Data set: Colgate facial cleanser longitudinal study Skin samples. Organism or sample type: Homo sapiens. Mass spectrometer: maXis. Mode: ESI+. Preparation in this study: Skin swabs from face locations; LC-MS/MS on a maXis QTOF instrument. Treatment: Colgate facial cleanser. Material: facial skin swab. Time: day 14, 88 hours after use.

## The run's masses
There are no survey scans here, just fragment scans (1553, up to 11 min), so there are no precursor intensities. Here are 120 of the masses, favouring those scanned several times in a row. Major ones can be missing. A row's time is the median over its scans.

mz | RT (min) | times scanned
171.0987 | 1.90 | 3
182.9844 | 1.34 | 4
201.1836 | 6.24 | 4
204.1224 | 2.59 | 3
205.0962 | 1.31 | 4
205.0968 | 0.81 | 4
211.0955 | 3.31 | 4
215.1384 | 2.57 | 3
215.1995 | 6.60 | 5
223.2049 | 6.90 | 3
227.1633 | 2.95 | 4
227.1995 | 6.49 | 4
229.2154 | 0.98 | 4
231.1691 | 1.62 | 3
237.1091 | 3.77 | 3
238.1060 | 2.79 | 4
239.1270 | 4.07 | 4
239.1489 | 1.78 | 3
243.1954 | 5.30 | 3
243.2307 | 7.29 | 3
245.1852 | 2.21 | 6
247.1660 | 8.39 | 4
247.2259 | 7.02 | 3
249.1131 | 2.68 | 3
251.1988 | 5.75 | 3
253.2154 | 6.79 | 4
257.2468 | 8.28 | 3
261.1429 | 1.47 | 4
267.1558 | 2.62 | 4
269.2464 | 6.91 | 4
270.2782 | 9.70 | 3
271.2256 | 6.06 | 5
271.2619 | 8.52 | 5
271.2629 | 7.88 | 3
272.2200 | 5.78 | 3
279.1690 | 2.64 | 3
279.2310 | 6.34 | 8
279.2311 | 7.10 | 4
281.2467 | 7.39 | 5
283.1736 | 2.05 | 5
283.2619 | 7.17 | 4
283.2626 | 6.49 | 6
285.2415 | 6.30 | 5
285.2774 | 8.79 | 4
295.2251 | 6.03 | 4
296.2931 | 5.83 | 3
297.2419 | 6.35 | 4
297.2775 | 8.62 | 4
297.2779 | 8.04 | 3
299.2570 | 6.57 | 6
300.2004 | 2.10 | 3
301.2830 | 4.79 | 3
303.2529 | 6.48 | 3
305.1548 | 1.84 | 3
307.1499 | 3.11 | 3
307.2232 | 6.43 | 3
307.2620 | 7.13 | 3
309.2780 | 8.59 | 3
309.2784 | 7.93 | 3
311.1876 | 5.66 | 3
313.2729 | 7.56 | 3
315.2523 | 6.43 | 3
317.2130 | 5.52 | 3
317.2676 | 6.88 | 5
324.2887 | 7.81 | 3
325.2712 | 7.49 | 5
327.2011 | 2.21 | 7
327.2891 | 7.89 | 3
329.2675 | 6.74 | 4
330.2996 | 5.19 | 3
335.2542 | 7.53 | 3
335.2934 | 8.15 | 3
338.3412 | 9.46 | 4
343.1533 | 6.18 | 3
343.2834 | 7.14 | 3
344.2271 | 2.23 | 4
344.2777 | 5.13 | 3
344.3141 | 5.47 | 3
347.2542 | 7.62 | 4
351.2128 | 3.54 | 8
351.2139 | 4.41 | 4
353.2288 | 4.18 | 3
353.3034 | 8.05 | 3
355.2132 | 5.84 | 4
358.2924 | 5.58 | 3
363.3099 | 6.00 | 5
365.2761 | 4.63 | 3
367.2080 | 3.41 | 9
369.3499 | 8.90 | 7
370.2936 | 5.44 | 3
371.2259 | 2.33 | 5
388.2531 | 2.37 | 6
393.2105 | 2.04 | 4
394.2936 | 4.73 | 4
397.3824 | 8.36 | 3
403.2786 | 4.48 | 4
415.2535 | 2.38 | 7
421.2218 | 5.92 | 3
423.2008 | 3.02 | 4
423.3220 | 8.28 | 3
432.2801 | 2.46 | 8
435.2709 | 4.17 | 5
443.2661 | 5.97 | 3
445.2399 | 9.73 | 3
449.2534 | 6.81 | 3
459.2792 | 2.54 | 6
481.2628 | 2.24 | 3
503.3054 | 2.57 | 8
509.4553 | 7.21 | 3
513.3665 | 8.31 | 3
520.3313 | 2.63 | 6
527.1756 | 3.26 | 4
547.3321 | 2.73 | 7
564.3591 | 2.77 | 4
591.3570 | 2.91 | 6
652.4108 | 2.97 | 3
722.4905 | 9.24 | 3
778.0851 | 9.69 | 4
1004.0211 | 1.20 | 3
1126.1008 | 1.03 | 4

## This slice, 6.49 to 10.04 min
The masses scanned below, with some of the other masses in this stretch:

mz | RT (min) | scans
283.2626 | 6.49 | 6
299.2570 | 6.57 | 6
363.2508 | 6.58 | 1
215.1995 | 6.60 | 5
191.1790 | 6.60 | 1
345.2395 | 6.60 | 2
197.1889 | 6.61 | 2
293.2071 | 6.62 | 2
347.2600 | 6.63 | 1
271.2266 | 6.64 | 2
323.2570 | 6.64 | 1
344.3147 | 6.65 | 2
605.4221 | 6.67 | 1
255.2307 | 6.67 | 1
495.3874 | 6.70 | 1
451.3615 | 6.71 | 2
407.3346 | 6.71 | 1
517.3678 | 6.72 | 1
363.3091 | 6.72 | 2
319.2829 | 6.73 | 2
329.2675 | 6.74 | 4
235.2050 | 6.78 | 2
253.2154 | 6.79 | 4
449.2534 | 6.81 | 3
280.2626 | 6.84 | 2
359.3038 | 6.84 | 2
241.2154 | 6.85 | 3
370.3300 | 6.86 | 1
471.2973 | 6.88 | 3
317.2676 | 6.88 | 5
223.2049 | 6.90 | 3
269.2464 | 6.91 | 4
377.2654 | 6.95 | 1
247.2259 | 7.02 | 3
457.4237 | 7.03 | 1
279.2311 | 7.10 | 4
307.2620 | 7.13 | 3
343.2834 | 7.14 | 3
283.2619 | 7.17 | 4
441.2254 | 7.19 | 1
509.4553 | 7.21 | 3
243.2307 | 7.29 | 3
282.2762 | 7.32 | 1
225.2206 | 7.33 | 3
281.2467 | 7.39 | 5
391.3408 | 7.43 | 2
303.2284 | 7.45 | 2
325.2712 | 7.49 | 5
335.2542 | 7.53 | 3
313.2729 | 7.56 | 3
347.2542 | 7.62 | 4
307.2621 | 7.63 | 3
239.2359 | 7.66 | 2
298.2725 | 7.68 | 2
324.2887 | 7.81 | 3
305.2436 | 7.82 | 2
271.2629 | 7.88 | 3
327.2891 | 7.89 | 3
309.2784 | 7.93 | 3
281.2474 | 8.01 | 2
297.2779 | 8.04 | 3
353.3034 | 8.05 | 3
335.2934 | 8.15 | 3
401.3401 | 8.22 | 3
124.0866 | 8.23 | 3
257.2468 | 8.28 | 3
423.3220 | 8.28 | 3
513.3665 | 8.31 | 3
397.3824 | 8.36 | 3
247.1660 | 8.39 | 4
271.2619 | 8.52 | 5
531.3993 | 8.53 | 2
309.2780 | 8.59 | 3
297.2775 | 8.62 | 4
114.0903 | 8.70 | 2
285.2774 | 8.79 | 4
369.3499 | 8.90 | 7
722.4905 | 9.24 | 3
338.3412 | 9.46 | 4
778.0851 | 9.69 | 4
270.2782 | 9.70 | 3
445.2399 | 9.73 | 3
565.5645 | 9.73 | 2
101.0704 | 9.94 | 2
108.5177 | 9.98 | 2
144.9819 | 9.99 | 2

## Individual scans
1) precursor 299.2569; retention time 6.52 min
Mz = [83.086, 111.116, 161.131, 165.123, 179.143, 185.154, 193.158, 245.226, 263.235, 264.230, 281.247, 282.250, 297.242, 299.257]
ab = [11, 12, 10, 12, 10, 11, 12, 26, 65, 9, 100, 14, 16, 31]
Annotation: C18H35O3+; most likely C18H34O3 as [M+H]+. No structure assigned. Estimated probability 0.91.
Peak formulas, by exact mass: 299.257 = precursor | 281.247 = C18H33O2+ loss of H2O | 263.235 = C18H31O+ loss of 2 H2O | 245.226 = C18H29+ loss of 3 H2O | 161.131 = C12H17+ | 111.116 = C8H15+ | 83.086 = C6H11+

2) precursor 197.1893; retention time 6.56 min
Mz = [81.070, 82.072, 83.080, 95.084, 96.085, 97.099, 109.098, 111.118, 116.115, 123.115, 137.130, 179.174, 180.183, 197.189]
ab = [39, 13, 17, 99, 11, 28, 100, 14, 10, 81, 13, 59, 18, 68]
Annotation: The ion is C13H25O+. This scan alone may not settle the call.

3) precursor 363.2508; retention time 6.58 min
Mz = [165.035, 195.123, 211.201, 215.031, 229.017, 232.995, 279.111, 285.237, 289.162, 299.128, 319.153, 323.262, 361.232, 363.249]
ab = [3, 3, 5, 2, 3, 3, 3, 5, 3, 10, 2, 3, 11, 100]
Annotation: Tentative composition C20H36NaO4+. This scan alone may not settle the call.

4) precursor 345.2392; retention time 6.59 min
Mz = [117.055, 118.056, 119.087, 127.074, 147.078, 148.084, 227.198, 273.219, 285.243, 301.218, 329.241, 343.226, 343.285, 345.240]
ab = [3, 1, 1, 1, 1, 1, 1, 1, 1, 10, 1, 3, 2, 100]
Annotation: Tentative composition C22H33O3+. This scan alone may not settle the call.

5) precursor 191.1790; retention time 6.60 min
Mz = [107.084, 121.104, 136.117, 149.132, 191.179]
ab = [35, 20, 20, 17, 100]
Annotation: The ion is C14H23+. Estimated probability 0.99.
Peak formulas, by exact mass: 191.179 = precursor | 149.132 = C11H17+ loss of C3H6 | 107.084 = C8H11+ loss of C6H12

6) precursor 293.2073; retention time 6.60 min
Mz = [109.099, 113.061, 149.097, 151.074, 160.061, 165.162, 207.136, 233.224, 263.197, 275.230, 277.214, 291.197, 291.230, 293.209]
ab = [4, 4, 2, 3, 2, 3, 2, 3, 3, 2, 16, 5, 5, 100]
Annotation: The ion is C16H30NaO3+. This ion alone may not settle the call.

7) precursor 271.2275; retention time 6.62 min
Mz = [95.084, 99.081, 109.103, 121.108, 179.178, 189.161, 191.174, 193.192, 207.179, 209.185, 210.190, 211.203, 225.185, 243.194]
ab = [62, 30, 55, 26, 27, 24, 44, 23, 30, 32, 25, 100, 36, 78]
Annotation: Precursor loses C2H6O to 225.185. By mass alone: 99.081 C6H11O+.

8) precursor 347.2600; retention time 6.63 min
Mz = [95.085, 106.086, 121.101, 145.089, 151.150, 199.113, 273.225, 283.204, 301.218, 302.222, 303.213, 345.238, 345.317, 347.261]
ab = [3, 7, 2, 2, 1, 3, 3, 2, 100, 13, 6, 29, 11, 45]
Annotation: Precursor loses C2H6O to 301.218. By mass alone: 106.086 C4H12NO2+. Candidate ion formulas, none certain: C19H39O3S+ 0.11.

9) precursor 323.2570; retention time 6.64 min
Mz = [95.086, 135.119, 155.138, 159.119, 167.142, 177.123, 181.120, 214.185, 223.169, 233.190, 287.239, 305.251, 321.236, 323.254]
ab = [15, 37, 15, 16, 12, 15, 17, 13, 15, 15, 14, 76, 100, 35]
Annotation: The ion is C20H35O3+.

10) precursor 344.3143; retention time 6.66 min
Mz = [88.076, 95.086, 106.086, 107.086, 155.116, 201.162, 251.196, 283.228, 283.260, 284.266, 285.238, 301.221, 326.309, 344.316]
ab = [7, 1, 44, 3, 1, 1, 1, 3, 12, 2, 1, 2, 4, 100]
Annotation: C20H42NO3+; most likely C20H41NO3 as [M+H]+. No structure assigned. This scan alone may not settle the call. Estimated probability 0.77.
Structure candidates for C20H41NO3 [M+H]+, most likely first: N,N-bis(2-hydroxyethyl)hexadecanamide, CCCCCCCCCCCCCCCC(=O)N(CCO)CCO 12% | none of these 88%
Peak formulas, by exact mass: 344.316 = precursor | 283.260 = C18H35O2+ loss of C2H7NO | 107.086 = C8H11+ | 106.086 = C4H12NO2+ | 88.076 = C4H10NO+

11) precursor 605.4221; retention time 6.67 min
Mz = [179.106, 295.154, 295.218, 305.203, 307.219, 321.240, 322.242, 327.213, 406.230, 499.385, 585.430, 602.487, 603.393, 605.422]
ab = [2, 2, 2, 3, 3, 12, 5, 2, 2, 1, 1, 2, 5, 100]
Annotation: The ion is C30H62NaO10+. This ion alone may not settle the call.

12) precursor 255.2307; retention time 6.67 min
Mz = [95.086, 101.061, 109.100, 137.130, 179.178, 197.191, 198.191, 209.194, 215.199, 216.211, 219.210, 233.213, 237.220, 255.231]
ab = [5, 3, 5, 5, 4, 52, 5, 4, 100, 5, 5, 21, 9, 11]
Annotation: C16H31O2+; most likely C16H30O2 as [M+H]+. No structure assigned. This scan alone may not settle the call. Estimated probability 0.71.
Peak formulas, by exact mass: 255.231 = precursor | 237.220 = C16H29O+ loss of H2O | 219.210 = C16H27+ loss of 2 H2O | 215.199 = C13H27O2+ loss of C3H4 | 179.178 = C13H23+ loss of C3H8O2 | 109.100 = C8H13+ | 95.086 = C7H11+

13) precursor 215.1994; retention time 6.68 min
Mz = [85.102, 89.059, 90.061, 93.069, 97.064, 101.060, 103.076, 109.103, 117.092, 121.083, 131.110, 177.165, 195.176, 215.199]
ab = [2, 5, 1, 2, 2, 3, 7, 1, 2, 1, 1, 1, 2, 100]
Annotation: C13H27O2+; most likely C13H26O2 as [M+H]+. No structure assigned.

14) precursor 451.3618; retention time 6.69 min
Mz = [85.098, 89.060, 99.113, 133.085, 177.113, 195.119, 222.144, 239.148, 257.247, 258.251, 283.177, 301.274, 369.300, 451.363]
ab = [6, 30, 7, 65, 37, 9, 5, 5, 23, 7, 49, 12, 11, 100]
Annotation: C24H51O7+; most likely C24H50O7 as [M+H]+. No structure assigned. Estimated probability 0.92. Likely class: Organooxygen compounds. This scan alone may not settle the call.
Peak formulas, by exact mass: 451.363 = precursor | 369.300 = C22H41O4+ | 301.274 = C18H37O3+ | 257.247 = C16H33O2+ | 239.148 = C10H23O6+

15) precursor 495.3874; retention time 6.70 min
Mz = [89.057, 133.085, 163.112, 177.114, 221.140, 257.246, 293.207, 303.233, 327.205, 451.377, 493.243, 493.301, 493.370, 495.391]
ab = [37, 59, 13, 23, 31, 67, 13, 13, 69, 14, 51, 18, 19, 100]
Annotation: C26H55O8+; most likely C26H54O8 as [M+H]+. No structure assigned.

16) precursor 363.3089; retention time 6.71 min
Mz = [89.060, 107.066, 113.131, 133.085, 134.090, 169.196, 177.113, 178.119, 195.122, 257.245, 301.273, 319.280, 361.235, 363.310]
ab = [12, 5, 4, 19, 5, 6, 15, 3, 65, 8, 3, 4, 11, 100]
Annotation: Tentative: 3,6,9,12-Tetraoxatetracosan-1-ol (C20H42O5, [M+H]+), CCCCCCCCCCCCOCCOCCOCCOCCO, or a close isomer. Chain isomers are possible.
Peak formulas, by exact mass: 363.310 = precursor | 301.273 = C18H37O3+ loss of C2H6O2 | 257.245 = C16H33O2+ | 195.122 = C8H19O5+

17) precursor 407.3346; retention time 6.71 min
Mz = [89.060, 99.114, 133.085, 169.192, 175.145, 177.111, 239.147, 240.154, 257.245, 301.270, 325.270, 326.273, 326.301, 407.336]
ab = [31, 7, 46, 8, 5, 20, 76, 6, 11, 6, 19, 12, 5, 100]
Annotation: [M+H]+ of C22H46O6; a weak lead is Laureth-5, CCCCCCCCCCCCOCCOCCOCCOCCOCCO or something close to it. Estimated probability 0.63. Likely class: Organooxygen compounds.
Peak formulas, by exact mass: 407.336 = precursor | 325.270 = C20H37O3+ | 301.270 = C18H37O3+ | 257.245 = C16H33O2+ | 239.147 = C10H23O6+

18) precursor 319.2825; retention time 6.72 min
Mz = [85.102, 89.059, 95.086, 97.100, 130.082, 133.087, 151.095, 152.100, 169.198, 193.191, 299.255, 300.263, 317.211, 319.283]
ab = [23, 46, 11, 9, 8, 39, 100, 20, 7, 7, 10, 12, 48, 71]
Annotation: C18H39O4+; most likely C18H38O4 as [M+H]+. No structure assigned. This scan alone may not settle the call. Estimated probability 0.74.
Peak formulas, by exact mass: 319.283 = precursor | 151.095 = C6H15O4+ | 97.100 = C7H13+ | 95.086 = C7H11+ | 85.102 = C6H13+

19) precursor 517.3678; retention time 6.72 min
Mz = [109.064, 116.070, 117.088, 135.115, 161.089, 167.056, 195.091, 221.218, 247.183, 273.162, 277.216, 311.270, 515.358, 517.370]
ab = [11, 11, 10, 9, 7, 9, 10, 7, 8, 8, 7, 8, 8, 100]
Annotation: Elutes with scan 15, and the two masses fit one molecule, C26H54O8, as [M+H]+ there and [M+Na]+ here. That would make the ion C26H54NaO8+.

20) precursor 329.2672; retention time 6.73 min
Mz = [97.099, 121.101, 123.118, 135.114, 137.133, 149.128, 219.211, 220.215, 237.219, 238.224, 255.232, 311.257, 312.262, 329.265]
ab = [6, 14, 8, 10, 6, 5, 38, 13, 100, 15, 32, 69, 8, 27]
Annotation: Likely the lipid MG 16:1 (C19H36O4, [M+H]+). Estimated probability 0.77.
Peak formulas, by exact mass: 329.265 = precursor | 311.257 = C19H35O3+ loss of H2O | 255.232 = C16H31O2+ loss of C3H6O2 | 237.219 = C16H29O+ loss of C3H8O3 | 219.211 = C16H27+ | 137.133 = C10H17+ | 121.101 = C9H13+

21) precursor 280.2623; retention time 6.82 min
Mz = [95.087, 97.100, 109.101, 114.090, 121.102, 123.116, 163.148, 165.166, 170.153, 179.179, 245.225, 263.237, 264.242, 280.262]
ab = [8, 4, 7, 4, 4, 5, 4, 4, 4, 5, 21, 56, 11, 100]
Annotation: The ion is C18H34NO+. Estimated probability 1.00.
Peak formulas, by exact mass: 280.262 = precursor | 263.237 = C18H31O+ loss of NH3 | 245.225 = C18H29+ loss of H2O + NH3 | 179.179 = C13H23+ | 170.153 = C10H20NO+ | 163.148 = C12H19+ | 123.116 = C9H15+ | 121.102 = C9H13+ | 114.090 = C6H12NO+ | 109.101 = C8H13+ | 97.100 = C7H13+

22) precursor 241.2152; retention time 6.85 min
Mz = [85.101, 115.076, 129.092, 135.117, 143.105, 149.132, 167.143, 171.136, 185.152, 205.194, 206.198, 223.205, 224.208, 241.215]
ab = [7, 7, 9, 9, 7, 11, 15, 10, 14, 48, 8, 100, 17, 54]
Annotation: The ion is C15H29O2+. Estimated probability 1.00.
Peak formulas, by exact mass: 241.215 = precursor | 223.205 = C15H27O+ loss of H2O | 205.194 = C15H25+ loss of 2 H2O | 185.152 = C11H21O2+ loss of C4H8 | 171.136 = C10H19O2+ loss of C5H10 | 167.143 = C11H19O+ loss of C4H10O | 143.105 = C8H15O2+ loss of C7H14 | 85.101 = C6H13+

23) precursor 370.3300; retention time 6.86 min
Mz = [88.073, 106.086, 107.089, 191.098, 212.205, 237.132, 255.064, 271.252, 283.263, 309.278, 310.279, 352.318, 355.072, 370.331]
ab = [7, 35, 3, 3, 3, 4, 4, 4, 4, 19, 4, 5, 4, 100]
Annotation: The ion is C22H44NO3+. Estimated probability 1.00.
Peak formulas, by exact mass: 370.331 = precursor | 352.318 = C22H42NO2+ loss of H2O | 309.278 = C20H37O2+ loss of C2H7NO | 283.263 = C18H35O2+ loss of C4H9NO | 106.086 = C4H12NO2+

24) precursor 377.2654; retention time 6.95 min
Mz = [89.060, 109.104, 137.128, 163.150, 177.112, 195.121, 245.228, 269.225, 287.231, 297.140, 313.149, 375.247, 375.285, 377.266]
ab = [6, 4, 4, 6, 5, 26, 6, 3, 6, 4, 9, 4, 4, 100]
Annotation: The ion is C21H38NaO4+. This ion alone may not settle the call.

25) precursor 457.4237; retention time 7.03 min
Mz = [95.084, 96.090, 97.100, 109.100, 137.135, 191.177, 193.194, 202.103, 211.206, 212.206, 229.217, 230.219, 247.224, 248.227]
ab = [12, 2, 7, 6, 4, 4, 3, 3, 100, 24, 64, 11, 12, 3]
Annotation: The ion is C28H57O4+. Estimated probability 0.99.
Peak formulas, by exact mass: 247.224 = C14H31O3+ | 229.217 = C14H29O2+ | 211.206 = C14H27O+ | 109.100 = C8H13+ | 97.100 = C7H13+ | 95.084 = C7H11+

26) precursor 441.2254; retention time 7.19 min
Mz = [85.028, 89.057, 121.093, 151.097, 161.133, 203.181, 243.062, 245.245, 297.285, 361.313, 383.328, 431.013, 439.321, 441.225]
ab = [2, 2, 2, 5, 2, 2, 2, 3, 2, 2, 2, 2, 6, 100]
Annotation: By mass alone: 161.133 C12H17+, 85.028 C4H5O2+.

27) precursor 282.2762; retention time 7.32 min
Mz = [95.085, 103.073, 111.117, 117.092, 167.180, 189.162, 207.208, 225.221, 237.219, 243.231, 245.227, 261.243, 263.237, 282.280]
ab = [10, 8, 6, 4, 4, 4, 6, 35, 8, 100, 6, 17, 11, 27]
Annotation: Tentative composition C18H36NO+. Some main peaks are unassigned, so the spectrum may be mixed.

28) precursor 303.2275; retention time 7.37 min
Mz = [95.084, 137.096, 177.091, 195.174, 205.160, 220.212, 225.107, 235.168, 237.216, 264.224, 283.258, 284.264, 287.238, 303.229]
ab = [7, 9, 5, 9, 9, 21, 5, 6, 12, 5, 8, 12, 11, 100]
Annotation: The ion is C18H32NaO2+. This ion alone may not settle the call.

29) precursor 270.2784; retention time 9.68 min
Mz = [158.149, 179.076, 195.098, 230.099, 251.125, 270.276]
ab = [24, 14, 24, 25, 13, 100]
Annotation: Tentative composition C17H36NO+.

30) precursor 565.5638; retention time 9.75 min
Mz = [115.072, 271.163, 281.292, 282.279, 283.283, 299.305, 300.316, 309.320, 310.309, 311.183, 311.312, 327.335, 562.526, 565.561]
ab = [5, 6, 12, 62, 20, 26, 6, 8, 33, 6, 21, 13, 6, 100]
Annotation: [M+H]+ of C36H72N2O2; probably N-[2-(hexadecanoylamino)ethyl]octadecanamide, CCCCCCCCCCCCCCCCCC(=O)NCCNC(=O)CCCCCCCCCCCCCCC or a near isomer. Estimated probability 0.74. Likely class: Fatty Acyls. This scan alone may not settle the call.
Peak formulas, by exact mass: 565.561 = precursor | 327.335 = C20H43N2O+ | 310.309 = C20H40NO+ | 299.305 = C18H39N2O+ | 282.279 = C18H36NO+ | 281.292 = C18H37N2+

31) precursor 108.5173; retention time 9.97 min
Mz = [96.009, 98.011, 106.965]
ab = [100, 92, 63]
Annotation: Reads as inorganic or metal-containing ion. This scan alone may not settle the call. Estimated probability 0.74.

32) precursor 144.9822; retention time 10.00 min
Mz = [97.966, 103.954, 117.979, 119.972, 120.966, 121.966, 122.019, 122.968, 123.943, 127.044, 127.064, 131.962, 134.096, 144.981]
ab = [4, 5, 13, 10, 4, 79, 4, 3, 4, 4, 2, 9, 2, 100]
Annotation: Reads as inorganic or metal-containing ion. Estimated probability 0.80.

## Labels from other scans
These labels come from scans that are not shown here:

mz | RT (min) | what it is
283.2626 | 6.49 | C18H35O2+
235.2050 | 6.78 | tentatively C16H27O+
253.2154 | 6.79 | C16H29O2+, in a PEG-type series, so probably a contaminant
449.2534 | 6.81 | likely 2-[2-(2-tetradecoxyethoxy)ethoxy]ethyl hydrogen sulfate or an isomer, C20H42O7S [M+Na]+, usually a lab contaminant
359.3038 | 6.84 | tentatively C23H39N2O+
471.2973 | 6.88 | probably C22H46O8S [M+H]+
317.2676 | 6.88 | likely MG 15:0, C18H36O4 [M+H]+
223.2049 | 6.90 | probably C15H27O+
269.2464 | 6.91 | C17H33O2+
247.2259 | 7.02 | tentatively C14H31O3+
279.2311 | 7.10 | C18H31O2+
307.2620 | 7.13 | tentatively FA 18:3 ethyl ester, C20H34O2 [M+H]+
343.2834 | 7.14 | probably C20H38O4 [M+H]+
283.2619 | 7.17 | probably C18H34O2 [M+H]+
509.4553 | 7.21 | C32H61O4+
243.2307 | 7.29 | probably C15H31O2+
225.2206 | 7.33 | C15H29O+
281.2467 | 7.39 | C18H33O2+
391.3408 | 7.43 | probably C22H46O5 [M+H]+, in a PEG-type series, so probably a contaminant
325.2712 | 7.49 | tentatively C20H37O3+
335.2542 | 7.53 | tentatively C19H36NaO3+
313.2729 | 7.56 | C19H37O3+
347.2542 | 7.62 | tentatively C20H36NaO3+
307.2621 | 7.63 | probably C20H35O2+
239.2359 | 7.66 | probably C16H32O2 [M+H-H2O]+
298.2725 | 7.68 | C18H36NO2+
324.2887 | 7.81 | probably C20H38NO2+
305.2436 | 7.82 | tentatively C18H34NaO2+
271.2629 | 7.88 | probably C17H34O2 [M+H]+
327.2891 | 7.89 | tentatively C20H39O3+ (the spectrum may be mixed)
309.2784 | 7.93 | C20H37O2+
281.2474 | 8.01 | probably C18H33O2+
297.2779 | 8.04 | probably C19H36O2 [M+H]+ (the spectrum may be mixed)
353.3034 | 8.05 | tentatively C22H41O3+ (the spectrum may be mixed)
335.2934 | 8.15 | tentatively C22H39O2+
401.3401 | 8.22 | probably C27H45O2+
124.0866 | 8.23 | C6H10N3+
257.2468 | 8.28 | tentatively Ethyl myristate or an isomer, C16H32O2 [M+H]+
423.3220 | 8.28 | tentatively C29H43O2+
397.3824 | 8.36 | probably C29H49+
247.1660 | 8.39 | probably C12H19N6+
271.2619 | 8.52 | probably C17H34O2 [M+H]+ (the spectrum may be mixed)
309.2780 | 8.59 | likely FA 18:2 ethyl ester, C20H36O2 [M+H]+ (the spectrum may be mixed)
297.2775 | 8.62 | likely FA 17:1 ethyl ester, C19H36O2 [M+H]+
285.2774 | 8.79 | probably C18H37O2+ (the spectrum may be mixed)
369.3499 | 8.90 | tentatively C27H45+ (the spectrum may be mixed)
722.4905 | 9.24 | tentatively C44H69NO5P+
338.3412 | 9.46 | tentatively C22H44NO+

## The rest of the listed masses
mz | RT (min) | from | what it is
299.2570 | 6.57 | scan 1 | probably C18H34O3 [M+H]+
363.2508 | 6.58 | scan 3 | tentatively C20H36NaO4+
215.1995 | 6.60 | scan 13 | probably C13H26O2 [M+H]+
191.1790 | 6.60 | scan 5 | C14H23+
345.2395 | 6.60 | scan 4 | tentatively C22H33O3+
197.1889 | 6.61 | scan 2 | probably C13H25O+
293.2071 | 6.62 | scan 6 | probably C16H30NaO3+
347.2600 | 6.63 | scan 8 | unknown
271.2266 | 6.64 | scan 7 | unknown
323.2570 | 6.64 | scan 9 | probably C20H35O3+
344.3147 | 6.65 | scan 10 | probably C20H41NO3 [M+H]+
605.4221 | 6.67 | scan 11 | probably C30H62NaO10+
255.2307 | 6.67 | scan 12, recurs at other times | probably C16H30O2 [M+H]+ (perhaps background, or a peak's tail)
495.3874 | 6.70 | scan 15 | probably C26H54O8 [M+H]+, in a PEG-type series, so probably a contaminant
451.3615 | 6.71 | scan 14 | probably C24H50O7 [M+H]+, in a PEG-type series, so probably a contaminant
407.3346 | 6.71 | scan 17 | tentatively Laureth-5 or an isomer, C22H46O6 [M+H]+, usually a lab contaminant
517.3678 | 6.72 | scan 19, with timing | probably [M+Na]+ of the molecule that gives 495.3874 (C26H54O8), in a PEG-type series, so probably a contaminant
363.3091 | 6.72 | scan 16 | tentatively 3,6,9,12-Tetraoxatetracosan-1-ol or an isomer, C20H42O5 [M+H]+, usually a lab contaminant
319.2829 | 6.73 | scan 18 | probably C18H38O4 [M+H]+, in a PEG-type series, so probably a contaminant
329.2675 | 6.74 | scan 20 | likely MG 16:1, C19H36O4 [M+H]+
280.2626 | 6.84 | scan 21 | C18H34NO+
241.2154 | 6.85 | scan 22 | C15H29O2+
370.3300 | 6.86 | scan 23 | C22H44NO3+
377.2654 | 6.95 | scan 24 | probably C21H38NaO4+
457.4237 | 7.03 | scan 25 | C28H57O4+
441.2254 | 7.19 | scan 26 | unknown
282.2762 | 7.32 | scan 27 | tentatively C18H36NO+ (the spectrum may be mixed)
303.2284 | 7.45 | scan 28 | probably C18H32NaO2+
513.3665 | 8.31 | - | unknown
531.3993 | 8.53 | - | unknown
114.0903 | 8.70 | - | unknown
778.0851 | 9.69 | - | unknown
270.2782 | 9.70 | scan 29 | tentatively C17H36NO+
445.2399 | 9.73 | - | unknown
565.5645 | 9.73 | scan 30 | likely N-[2-(hexadecanoylamino)ethyl]octadecanamide or an isomer, C36H72N2O2 [M+H]+, usually a lab contaminant
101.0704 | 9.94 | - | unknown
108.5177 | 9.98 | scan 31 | probably an inorganic or metal-containing ion
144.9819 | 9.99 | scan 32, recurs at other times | probably an inorganic or metal-containing ion (perhaps background, or a peak's tail)

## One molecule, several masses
- At 6.70 min, 2 masses probably come from one molecule, C26H54O8, in a PEG-type series, so probably a contaminant: 495.3874 [M+H]+ and 517.3678 [M+Na]+.